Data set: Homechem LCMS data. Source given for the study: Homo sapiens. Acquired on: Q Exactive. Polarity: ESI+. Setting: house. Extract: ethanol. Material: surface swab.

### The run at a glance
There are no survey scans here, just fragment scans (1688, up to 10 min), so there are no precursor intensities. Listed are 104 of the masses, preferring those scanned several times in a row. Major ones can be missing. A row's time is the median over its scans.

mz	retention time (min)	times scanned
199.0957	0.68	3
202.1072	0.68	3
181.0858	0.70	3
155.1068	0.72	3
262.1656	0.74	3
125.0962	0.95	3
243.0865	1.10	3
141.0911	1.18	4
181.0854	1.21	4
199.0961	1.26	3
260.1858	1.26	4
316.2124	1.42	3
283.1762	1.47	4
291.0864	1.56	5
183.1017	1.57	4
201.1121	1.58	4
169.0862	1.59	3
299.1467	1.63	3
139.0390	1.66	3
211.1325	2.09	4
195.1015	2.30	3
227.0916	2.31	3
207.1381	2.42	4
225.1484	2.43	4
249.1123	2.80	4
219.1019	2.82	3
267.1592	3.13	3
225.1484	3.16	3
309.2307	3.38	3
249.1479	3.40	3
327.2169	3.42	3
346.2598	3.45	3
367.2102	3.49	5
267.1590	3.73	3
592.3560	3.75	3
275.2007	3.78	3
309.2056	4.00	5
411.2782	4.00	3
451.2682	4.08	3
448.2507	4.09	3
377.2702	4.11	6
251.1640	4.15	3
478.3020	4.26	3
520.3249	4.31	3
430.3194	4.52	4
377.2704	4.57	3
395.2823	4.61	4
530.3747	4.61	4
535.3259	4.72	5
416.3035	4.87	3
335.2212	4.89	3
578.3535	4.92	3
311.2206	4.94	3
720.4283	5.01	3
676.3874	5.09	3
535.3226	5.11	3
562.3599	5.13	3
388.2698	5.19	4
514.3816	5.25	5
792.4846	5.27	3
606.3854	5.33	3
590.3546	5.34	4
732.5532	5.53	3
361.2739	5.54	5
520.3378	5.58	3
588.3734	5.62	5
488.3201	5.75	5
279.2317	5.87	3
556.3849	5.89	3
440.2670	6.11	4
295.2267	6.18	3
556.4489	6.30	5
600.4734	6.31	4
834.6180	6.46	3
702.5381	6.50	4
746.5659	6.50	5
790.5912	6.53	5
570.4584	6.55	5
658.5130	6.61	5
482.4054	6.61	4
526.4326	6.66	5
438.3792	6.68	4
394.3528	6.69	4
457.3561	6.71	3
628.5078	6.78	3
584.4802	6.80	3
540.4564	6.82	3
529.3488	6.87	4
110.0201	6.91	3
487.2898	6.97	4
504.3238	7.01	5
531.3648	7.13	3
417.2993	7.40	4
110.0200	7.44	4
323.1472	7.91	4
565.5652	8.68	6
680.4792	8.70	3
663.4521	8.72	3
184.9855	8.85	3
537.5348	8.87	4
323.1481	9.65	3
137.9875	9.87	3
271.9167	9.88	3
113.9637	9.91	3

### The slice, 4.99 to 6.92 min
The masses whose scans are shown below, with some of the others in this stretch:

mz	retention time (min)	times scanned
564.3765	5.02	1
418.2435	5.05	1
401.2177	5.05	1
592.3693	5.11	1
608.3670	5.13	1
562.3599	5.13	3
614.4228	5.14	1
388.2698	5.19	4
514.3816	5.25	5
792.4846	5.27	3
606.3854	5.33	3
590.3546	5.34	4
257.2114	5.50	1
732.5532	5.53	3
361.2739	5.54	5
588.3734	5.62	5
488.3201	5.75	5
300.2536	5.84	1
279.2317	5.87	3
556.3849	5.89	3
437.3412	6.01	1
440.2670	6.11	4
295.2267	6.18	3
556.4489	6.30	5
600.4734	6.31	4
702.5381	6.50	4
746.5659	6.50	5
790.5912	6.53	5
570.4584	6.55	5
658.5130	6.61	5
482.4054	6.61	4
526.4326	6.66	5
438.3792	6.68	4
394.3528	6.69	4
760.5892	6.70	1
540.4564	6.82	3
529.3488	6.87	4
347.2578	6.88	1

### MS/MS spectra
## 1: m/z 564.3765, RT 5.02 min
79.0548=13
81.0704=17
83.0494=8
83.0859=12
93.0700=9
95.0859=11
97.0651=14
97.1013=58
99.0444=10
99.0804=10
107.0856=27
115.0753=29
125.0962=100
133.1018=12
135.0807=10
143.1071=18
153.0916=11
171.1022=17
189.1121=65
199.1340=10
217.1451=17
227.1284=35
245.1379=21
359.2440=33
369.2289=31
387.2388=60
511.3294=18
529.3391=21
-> Likely formula C28H50O10 ([M+NH4]+, ion C28H54NO10+). Estimated probability 0.93.
Annotated peaks: 529.3391: C28H49O9+; 387.2388: C20H35O7+; 359.2440: C19H35O6+; 245.1379: C12H21O5+; 227.1284: C12H19O4+; 189.1121: C9H17O4+; 171.1022: C9H15O3+; 153.0916: C9H13O2+; 143.1071: C8H15O2+; 135.0807: C9H11O+; 133.1018: C10H13+; 115.0753: C6H11O2+; 107.0856: C8H11+; 99.0804: C6H11O+; 99.0444: C5H7O2+; 97.1013: C7H13+; 97.0651: C6H9O+; 95.0859: C7H11+; 93.0700: C7H9+; 83.0859: C6H11+; 83.0494: C5H7O+; 81.0704: C6H9+; 79.0548: C6H7+

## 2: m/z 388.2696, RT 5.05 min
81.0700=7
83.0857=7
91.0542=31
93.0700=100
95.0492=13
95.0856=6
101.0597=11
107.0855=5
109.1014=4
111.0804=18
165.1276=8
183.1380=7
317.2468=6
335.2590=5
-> Composition C20H38NO6+; not identified further. Estimated probability 0.91.
Annotated peaks: 183.1380: C11H19O2+; 165.1276: C11H17O+; 111.0804: C7H11O+; 109.1014: C8H13+; 107.0855: C8H11+; 101.0597: C5H9O2+; 95.0856: C7H11+; 95.0492: C6H7O+; 93.0700: C7H9+; 91.0542: C7H7+; 83.0857: C6H11+; 81.0700: C6H9+

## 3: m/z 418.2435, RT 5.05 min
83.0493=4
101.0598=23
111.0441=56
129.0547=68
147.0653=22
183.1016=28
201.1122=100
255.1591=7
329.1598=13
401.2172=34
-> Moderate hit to (AA-BD)2 cylic, O=C1CCCCC(=O)OCCCCOC(=O)CCCCC(=O)OCCCCO1; C20H32O8 as [M+NH4]+. The formula is firmer than the structure.
Annotated peaks: 401.2172: C20H33O8+; 255.1591: C14H23O4+; 201.1122: C10H17O4+; 183.1016: C10H15O3+; 147.0653: C6H11O4+; 129.0547: C6H9O3+; 111.0441: C6H7O2+; 101.0598: C5H9O2+; 83.0493: C5H7O+

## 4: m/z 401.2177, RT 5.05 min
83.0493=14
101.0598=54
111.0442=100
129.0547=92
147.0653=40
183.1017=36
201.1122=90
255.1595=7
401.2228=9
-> Elutes with scan 3, and together they fit one molecule, C20H32O8, as [M+NH4]+ there and [M+H]+ here. That would make the ion C20H33O8+.
Annotated peaks: 255.1595: C14H23O4+; 201.1122: C10H17O4+; 183.1017: C10H15O3+; 147.0653: C6H11O4+; 129.0547: C6H9O3+; 111.0442: C6H7O2+; 101.0598: C5H9O2+; 83.0493: C5H7O+

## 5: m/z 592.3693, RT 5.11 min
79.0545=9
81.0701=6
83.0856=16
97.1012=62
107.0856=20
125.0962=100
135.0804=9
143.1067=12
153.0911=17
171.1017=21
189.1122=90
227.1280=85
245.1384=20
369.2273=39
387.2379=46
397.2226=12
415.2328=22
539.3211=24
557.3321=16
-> Likely formula C29H50O11 ([M+NH4]+, ion C29H54NO11+). Estimated probability 0.99.
Annotated peaks: 557.3321: C29H49O10+; 539.3211: C29H47O9+; 415.2328: C21H35O8+; 387.2379: C20H35O7+; 369.2273: C20H33O6+; 245.1384: C12H21O5+; 227.1280: C12H19O4+; 189.1122: C9H17O4+; 171.1017: C9H15O3+; 153.0911: C9H13O2+; 143.1067: C8H15O2+; 135.0804: C9H11O+; 107.0856: C8H11+; 97.1012: C7H13+; 83.0856: C6H11+; 81.0701: C6H9+; 79.0545: C6H7+

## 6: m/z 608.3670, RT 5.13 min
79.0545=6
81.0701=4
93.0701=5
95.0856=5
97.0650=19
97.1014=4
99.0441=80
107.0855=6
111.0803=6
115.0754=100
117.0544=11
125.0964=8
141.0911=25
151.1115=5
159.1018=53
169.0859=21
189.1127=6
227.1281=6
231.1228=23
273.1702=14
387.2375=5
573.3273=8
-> Likely formula C29H50O12 ([M+NH4]+, ion C29H54NO12+). Estimated probability 0.92.
Annotated peaks: 573.3273: C29H49O11+; 387.2375: C20H35O7+; 273.1702: C14H25O5+; 231.1228: C11H19O5+; 227.1281: C12H19O4+; 189.1127: C9H17O4+; 169.0859: C9H13O3+; 159.1018: C8H15O3+; 151.1115: C10H15O+; 141.0911: C8H13O2+; 117.0544: C5H9O3+; 115.0754: C6H11O2+; 111.0803: C7H11O+; 107.0855: C8H11+; 99.0441: C5H7O2+; 97.1014: C7H13+; 97.0650: C6H9O+; 95.0856: C7H11+; 93.0701: C7H9+; 81.0701: C6H9+; 79.0545: C6H7+

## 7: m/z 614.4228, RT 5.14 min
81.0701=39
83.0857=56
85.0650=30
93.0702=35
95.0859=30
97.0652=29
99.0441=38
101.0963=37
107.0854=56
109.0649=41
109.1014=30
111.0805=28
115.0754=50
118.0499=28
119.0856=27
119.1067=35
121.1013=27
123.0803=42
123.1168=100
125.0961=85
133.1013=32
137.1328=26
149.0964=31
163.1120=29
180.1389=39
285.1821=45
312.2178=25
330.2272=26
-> Fragments with one fitting formula: 163.1120 C11H15O+, 149.0964 C10H13O+, 137.1328 C10H17+, 133.1013 C10H13+, 123.1168 C9H15+, 123.0803 C8H11O+, 121.1013 C9H13+, 119.1067 C6H15O2+, 119.0856 C9H11+, 118.0499 C4H8NO3+, 115.0754 C6H11O2+, 111.0805 C7H11O+, 109.1014 C8H13+, 109.0649 C7H9O+, 107.0854 C8H11+, 101.0963 C6H13O+, 99.0441 C5H7O2+, 97.0652 C6H9O+, 95.0859 C7H11+, 93.0702 C7H9+, 85.0650 C5H9O+, 83.0857 C6H11+, 81.0701 C6H9+. No formula scored well. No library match.

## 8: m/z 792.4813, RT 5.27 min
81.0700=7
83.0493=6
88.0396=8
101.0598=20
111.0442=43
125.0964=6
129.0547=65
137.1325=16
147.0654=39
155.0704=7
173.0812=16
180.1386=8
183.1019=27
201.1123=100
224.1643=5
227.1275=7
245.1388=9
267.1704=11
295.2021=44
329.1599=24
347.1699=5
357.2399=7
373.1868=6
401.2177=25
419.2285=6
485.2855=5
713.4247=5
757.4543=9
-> Fragments with one fitting formula: 155.0704 C8H11O3+, 147.0654 C6H11O4+, 137.1325 C10H17+, 129.0547 C6H9O3+, 111.0442 C6H7O2+, 101.0598 C5H9O2+, 88.0396 C3H6NO2+, 83.0493 C5H7O+, 81.0700 C6H9+. No formula scored well. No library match.

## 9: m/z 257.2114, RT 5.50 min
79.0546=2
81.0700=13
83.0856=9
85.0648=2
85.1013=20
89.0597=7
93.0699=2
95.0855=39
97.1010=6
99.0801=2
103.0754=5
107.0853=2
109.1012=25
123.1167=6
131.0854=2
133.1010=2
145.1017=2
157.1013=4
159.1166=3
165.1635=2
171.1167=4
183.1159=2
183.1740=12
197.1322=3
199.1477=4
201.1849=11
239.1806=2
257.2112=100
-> Likely the lipid MG 12:0 (C15H30O4, [M+H-H2O]+). Estimated probability 0.79.
Annotated peaks: 257.2112: C15H29O3+ (precursor); 201.1849: C12H25O2+; 183.1740: C12H23O+; 165.1635: C12H21+; 159.1166: C12H15+; 133.1010: C10H13+; 131.0854: C10H11+; 123.1167: C9H15+; 109.1012: C8H13+; 107.0853: C8H11+; 103.0754: C5H11O2+; 99.0801: C6H11O+; 97.1010: C7H13+; 95.0855: C7H11+; 93.0699: C7H9+; 85.1013: C6H13+; 85.0648: C5H9O+; 83.0856: C6H11+; 81.0700: C6H9+; 79.0546: C6H7+

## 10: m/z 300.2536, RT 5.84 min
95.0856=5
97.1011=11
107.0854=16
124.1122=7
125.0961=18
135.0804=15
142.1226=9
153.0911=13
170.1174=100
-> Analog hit: Dibutyl nonanedioate | CCCCOC(=O)CCCCCCCC(=O)OCCCC | [M+H]+ | delta -0.9840 | +HN -O. So [M+H]+ of C17H33NO3. Treat the relationship as a lead only.
Annotated peaks: 170.1174: C9H16NO2+; 153.0911: C9H13O2+; 142.1226: C8H16NO+; 135.0804: C9H11O+; 124.1122: C8H14N+; 107.0854: C8H11+; 97.1011: C7H13+

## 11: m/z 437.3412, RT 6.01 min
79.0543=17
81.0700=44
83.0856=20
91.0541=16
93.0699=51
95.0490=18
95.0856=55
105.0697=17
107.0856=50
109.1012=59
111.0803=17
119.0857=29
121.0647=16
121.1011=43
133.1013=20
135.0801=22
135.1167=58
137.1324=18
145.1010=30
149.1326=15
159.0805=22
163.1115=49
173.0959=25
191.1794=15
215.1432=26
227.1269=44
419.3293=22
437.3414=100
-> Composition C30H45O2+; not identified further. Estimated probability 1.00.
Annotated peaks: 437.3414: C30H45O2+ (precursor); 419.3293: C30H43O+; 215.1432: C15H19O+; 191.1794: C14H23+; 173.0959: C12H13O+; 163.1115: C11H15O+; 159.0805: C11H11O+; 149.1326: C11H17+; 145.1010: C11H13+; 137.1324: C10H17+; 135.1167: C10H15+; 135.0801: C9H11O+; 133.1013: C10H13+; 121.1011: C9H13+; 121.0647: C8H9O+; 119.0857: C9H11+; 111.0803: C7H11O+; 109.1012: C8H13+; 107.0856: C8H11+; 105.0697: C8H9+; 95.0856: C7H11+; 95.0490: C6H7O+; 93.0699: C7H9+; 91.0541: C7H7+; 83.0856: C6H11+; 81.0700: C6H9+; 79.0543: C6H7+

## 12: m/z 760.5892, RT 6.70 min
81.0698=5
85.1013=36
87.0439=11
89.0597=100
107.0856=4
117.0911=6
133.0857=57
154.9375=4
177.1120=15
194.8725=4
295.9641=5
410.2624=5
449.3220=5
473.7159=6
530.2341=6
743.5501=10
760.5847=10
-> Fragments with one fitting formula: 133.0857 C6H13O3+, 117.0911 C6H13O2+, 89.0597 C4H9O2+, 87.0439 C4H7O2+, 85.1013 C6H13+. No formula scored well. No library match.

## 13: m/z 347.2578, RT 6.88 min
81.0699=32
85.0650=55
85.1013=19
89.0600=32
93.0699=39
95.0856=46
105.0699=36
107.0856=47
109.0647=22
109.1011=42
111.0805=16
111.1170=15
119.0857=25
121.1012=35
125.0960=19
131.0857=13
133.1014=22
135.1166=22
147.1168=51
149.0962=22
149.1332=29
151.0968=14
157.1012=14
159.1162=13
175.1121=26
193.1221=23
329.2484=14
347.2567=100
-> Composition C22H35O3+; not identified further. Estimated probability 0.99.
Annotated peaks: 347.2567: C22H35O3+ (precursor); 329.2484: C22H33O2+; 193.1221: C12H17O2+; 175.1121: C12H15O+; 159.1162: C12H15+; 157.1012: C12H13+; 149.1332: C11H17+; 149.0962: C10H13O+; 147.1168: C11H15+; 135.1166: C10H15+; 133.1014: C10H13+; 131.0857: C10H11+; 121.1012: C9H13+; 119.0857: C9H11+; 111.1170: C8H15+; 111.0805: C7H11O+; 109.1011: C8H13+; 109.0647: C7H9O+; 107.0856: C8H11+; 105.0699: C8H9+; 95.0856: C7H11+; 93.0699: C7H9+; 85.1013: C6H13+; 85.0650: C5H9O+; 81.0699: C6H9+

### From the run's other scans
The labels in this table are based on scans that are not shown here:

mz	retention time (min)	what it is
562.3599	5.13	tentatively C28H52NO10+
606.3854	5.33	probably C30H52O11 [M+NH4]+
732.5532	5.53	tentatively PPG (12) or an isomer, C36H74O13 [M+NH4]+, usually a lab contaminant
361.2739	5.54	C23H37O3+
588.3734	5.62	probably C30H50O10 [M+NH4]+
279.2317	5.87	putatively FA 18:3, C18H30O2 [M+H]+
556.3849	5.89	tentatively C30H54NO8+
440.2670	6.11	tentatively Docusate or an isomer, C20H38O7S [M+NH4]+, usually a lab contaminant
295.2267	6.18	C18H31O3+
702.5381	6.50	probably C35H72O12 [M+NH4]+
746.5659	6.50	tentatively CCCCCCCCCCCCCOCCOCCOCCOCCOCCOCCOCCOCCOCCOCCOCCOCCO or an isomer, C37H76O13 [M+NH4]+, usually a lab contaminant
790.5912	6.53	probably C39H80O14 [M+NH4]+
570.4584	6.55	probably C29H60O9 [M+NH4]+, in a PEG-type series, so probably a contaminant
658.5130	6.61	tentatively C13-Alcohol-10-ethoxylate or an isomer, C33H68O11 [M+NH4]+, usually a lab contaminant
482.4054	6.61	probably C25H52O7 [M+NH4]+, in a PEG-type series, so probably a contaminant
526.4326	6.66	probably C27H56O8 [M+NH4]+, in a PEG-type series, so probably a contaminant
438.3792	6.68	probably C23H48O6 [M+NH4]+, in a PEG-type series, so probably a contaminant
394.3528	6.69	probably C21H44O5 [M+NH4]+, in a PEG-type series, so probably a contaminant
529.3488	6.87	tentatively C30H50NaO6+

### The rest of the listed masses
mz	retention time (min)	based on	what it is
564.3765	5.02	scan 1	probably C28H50O10 [M+NH4]+
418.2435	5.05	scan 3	tentatively (AA-BD)2 cylic or an isomer, C20H32O8 [M+NH4]+, usually a lab contaminant
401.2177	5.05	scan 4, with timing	probably [M+H]+ of the molecule that gives 418.2435 (tentatively (AA-BD)2 cylic or an isomer), usually a lab contaminant
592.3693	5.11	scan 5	probably C29H50O11 [M+NH4]+
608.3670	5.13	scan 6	probably C29H50O12 [M+NH4]+
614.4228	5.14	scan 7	unknown
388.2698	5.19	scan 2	C20H38NO6+
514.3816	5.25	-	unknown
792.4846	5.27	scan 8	unknown
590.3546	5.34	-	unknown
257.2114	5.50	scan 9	likely MG 12:0, C15H30O4 [M+H-H2O]+
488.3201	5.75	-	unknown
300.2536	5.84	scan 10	probably C17H33NO3 [M+H]+
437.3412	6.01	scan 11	C30H45O2+
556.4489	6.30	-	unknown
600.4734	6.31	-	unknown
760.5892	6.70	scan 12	unknown
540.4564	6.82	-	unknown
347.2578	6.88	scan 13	C22H35O3+

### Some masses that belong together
- At 5.05 min, 2 masses probably come from one molecule, tentatively (AA-BD)2 cylic or an isomer (C20H32O8), usually a lab contaminant: 418.2435 [M+NH4]+ and 401.2177 [M+H]+.